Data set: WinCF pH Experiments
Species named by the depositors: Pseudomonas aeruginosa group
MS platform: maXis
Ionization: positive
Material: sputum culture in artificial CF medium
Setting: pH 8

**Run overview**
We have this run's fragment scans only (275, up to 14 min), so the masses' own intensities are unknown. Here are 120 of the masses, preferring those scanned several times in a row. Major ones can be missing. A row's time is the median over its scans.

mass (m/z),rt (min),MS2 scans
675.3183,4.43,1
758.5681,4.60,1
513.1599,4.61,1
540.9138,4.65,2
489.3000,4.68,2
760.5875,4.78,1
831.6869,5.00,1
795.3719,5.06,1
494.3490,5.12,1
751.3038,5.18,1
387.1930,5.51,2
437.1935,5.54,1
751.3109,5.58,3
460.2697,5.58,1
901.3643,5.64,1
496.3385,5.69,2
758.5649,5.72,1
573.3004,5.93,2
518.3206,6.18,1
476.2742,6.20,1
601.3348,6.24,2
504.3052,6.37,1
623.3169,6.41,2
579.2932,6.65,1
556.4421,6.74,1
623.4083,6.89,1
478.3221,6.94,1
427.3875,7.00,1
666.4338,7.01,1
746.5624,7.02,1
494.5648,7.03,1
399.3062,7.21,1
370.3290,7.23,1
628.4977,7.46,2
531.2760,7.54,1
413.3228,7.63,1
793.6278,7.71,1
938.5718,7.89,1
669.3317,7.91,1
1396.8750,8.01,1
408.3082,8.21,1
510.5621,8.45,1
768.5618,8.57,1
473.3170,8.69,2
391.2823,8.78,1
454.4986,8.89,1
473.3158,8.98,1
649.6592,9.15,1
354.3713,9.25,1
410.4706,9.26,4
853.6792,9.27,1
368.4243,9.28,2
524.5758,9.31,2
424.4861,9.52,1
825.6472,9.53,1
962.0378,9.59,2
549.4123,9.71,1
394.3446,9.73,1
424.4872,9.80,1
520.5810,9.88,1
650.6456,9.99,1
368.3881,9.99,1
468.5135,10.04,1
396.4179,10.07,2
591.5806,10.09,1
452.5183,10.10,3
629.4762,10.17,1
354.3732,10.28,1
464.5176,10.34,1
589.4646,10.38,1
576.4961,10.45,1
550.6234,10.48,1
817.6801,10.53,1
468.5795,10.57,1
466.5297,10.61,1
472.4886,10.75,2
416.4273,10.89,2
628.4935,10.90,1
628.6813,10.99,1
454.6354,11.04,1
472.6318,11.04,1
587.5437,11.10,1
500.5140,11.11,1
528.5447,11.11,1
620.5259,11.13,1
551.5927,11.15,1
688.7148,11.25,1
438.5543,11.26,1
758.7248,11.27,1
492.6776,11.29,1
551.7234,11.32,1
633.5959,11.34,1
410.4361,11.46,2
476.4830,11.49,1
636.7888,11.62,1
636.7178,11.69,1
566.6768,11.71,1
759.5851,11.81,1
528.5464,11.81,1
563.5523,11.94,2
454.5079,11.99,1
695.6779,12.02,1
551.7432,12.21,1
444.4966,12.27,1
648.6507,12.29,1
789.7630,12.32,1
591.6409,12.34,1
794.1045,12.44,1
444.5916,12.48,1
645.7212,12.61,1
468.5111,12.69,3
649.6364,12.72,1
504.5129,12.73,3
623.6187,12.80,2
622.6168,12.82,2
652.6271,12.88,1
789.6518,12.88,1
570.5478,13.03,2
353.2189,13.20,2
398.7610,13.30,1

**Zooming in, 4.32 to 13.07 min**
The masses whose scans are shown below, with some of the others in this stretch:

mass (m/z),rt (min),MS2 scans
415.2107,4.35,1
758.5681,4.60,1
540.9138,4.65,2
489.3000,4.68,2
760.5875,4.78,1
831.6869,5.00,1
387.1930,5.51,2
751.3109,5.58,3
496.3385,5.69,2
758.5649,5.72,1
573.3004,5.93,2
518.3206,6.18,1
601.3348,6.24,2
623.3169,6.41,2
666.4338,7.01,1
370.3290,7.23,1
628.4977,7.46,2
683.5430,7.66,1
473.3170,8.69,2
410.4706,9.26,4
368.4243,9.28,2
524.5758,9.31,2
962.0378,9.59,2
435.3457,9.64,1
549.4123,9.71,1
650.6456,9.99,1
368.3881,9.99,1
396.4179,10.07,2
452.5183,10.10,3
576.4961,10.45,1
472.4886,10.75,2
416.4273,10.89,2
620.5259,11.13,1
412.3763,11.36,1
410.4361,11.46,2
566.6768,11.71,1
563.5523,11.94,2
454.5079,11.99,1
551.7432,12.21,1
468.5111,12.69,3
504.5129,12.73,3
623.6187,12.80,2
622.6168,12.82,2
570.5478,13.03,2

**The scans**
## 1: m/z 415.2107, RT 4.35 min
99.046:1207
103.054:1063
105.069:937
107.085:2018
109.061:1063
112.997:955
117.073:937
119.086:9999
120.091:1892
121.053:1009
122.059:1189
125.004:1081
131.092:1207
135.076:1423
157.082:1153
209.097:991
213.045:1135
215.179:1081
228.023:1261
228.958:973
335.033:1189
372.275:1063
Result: Tentative composition C24H31O6+.

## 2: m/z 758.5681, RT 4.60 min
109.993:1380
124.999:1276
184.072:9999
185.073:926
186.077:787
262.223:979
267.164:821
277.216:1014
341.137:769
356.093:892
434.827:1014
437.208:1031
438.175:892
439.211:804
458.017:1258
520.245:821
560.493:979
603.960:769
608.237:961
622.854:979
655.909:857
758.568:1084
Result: Fragments are those of a phosphatidylcholine. Mass fits PC 34:2, C42H80NO8P, as [M+H]+.
Peak assignments:
124.999 C2H6O4P+
184.072 C5H15NO4P+
277.216 C18H29O2+
758.568 C42H81NO8P+ precursor

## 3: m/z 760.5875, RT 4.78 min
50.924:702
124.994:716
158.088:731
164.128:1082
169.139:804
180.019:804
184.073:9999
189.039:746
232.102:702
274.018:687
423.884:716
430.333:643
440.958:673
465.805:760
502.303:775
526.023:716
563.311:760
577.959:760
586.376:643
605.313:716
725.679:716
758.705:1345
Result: PC 34:1, C42H82NO8P, [M+H]+; phosphatidylcholine by its class-specific fragments.
Peak assignments:
164.128 C7H18NO3+
184.073 C5H15NO4P+

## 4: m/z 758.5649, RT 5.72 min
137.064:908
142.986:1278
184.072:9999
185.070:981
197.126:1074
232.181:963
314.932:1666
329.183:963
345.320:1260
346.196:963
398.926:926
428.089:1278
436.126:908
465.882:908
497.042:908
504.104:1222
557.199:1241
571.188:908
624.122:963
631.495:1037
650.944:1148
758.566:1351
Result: PC 34:2, C42H80NO8P, [M+H]+; phosphatidylcholine by its class-specific fragments. Only the total of carbons and double bonds is known.
Peak assignments:
184.072 C5H15NO4P+
758.566 C42H81NO8P+ precursor

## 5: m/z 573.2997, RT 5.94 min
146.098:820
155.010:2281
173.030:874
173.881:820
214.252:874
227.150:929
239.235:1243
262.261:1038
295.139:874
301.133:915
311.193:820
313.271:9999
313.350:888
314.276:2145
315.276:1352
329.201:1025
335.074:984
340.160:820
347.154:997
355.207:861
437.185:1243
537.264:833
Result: Tentatively the lipid LPI 16:0 (C25H49O12P, [M+H]+). This scan alone may not settle the call. Estimated probability 0.67.
Peak assignments:
155.010 C3H8O5P+
239.235 C16H31O+
295.139 C12H23O8+
313.271 C19H37O3+
335.074 C9H20O11P+

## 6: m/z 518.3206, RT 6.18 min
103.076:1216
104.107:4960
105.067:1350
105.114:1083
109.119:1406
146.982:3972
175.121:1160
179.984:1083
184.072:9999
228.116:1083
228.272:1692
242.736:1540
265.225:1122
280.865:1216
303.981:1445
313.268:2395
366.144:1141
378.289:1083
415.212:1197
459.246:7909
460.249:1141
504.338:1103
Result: The ion is C24H50NNaO7P+. Estimated probability 0.98. Likely class: Glycerophospholipids.
Peak assignments:
103.076 C5H11O2+
104.107 C5H14NO+
146.982 C2H5NaO4P+
459.246 C21H41NaO7P+

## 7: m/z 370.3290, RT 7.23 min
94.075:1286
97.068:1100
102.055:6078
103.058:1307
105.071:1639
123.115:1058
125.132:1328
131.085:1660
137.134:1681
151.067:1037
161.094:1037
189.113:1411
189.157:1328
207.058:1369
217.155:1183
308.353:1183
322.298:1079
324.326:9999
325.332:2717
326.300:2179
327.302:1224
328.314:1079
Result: By mass alone: 131.085 C10H11+, 125.132 C9H17+, 105.071 C8H9+, 102.055 C4H8NO2+. Formula: undetermined. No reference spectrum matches.

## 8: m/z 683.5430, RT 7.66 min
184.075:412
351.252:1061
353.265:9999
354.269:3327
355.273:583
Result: The ion is C38H76NaO8+. Estimated probability 0.92.
Peak assignments:
353.265 C19H38NaO4+

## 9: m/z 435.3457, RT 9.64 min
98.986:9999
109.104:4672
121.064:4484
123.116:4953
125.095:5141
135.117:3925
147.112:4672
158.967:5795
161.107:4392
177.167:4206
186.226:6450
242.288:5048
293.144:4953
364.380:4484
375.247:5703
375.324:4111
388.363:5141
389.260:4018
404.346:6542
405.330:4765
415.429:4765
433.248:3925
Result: Tentative composition C27H47O4+. Much of the strong signal is not assigned to this ion.

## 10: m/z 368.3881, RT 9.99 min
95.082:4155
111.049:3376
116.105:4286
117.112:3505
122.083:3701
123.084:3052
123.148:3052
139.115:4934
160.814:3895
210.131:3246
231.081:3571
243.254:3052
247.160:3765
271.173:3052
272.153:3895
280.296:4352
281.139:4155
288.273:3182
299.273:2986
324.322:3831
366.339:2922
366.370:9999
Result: Tentative composition C24H50NO+. Much of the strong signal is not assigned to this ion.

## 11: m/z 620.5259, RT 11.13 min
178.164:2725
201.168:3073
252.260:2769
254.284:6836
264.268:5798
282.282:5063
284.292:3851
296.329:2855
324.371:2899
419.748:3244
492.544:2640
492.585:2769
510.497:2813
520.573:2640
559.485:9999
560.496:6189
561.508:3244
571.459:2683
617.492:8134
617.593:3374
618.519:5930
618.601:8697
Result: Tentative composition C38H70NO5+. Much of the strong signal is not assigned to this ion.

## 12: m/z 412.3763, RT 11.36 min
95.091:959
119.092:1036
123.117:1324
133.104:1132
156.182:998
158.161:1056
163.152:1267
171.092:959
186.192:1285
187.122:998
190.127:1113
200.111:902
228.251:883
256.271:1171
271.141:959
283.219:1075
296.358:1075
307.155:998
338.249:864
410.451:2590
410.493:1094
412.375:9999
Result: By mass alone: 123.117 C9H15+. Formula: undetermined. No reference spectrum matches.

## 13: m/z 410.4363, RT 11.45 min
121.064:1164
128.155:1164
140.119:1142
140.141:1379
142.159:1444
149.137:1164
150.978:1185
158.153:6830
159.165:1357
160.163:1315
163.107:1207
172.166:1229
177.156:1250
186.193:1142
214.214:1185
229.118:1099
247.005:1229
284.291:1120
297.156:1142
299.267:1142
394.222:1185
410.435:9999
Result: Tentative composition C27H56NO+. This scan alone may not settle the call. Much of the strong signal is not assigned to this ion.

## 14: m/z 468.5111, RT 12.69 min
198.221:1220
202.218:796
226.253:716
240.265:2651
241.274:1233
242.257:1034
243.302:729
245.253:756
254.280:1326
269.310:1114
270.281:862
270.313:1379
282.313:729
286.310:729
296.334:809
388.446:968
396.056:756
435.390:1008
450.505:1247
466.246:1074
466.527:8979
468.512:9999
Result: Tentative composition C31H66NO+. This scan alone may not settle the call.

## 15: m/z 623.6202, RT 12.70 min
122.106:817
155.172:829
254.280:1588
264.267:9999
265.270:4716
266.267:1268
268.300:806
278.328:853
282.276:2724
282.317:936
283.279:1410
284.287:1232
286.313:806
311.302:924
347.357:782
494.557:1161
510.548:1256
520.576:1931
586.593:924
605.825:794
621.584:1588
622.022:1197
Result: Tentative composition C40H80NO3+. What was isolated is the M+1 isotope of that ion.

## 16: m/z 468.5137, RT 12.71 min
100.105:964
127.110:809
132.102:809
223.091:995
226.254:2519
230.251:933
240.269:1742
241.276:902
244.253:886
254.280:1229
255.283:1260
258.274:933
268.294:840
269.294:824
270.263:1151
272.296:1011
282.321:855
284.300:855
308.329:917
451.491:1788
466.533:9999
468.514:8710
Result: Tentative composition C31H66NO+.

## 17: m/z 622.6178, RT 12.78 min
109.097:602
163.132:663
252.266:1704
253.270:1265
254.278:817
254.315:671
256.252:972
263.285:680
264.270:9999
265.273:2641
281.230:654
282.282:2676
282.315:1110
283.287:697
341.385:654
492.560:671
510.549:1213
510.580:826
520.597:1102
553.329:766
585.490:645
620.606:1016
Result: C40H80NO3+; most likely C40H79NO3 as [M+H]+. No structure assigned. Estimated probability 0.77. Likely class: Sphingolipids. This scan alone may not settle the call.
Peak assignments:
163.132 C8H19O3+
264.270 C18H34N+
282.315 C19H40N+

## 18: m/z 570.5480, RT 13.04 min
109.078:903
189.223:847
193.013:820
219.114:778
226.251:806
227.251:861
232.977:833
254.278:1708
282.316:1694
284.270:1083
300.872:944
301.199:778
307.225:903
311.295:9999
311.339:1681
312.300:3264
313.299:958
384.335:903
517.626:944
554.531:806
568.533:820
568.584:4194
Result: Tentative composition C35H72NO4+. This scan alone may not settle the call. Estimated probability 0.77.
Peak assignments:
282.316 C19H40N+
311.295 C20H39O2+

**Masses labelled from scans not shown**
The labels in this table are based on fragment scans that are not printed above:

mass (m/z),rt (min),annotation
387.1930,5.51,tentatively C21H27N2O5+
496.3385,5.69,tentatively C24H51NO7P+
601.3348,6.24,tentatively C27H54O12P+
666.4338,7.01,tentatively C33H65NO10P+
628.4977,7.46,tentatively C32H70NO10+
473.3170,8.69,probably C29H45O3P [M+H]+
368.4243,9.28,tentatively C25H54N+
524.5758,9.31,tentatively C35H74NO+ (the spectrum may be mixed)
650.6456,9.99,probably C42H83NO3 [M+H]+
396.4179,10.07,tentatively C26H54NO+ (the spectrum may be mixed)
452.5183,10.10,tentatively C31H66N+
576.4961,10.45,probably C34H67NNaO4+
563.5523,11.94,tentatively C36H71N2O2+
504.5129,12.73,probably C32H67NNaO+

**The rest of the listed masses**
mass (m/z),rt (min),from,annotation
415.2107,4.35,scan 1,tentatively C24H31O6+
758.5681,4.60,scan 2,"PC 34:2, C42H80NO8P [M+H]+"
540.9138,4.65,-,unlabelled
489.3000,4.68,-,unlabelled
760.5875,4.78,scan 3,"PC 34:1, C42H82NO8P [M+H]+"
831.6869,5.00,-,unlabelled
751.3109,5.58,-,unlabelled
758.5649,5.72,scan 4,"PC 34:2, C42H80NO8P [M+H]+"
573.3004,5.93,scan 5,"tentatively LPI 16:0, C25H49O12P [M+H]+"
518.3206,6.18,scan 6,C24H50NNaO7P+
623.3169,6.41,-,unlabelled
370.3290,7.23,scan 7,unlabelled
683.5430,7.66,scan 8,C38H76NaO8+
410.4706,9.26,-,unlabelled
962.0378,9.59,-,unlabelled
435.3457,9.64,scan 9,tentatively C27H47O4+ (the spectrum may be mixed)
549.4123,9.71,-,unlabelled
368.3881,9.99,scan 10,tentatively C24H50NO+ (the spectrum may be mixed)
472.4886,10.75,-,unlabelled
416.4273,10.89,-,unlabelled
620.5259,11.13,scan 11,tentatively C38H70NO5+ (the spectrum may be mixed)
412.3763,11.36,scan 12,unlabelled
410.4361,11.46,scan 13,tentatively C27H56NO+ (the spectrum may be mixed)
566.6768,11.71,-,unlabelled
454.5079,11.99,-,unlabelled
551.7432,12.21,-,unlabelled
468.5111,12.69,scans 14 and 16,tentatively C31H66NO+
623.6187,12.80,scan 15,perhaps an isotope peak of C40H80NO3+
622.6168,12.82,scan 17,probably C40H79NO3 [M+H]+
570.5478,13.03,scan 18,tentatively C35H72NO4+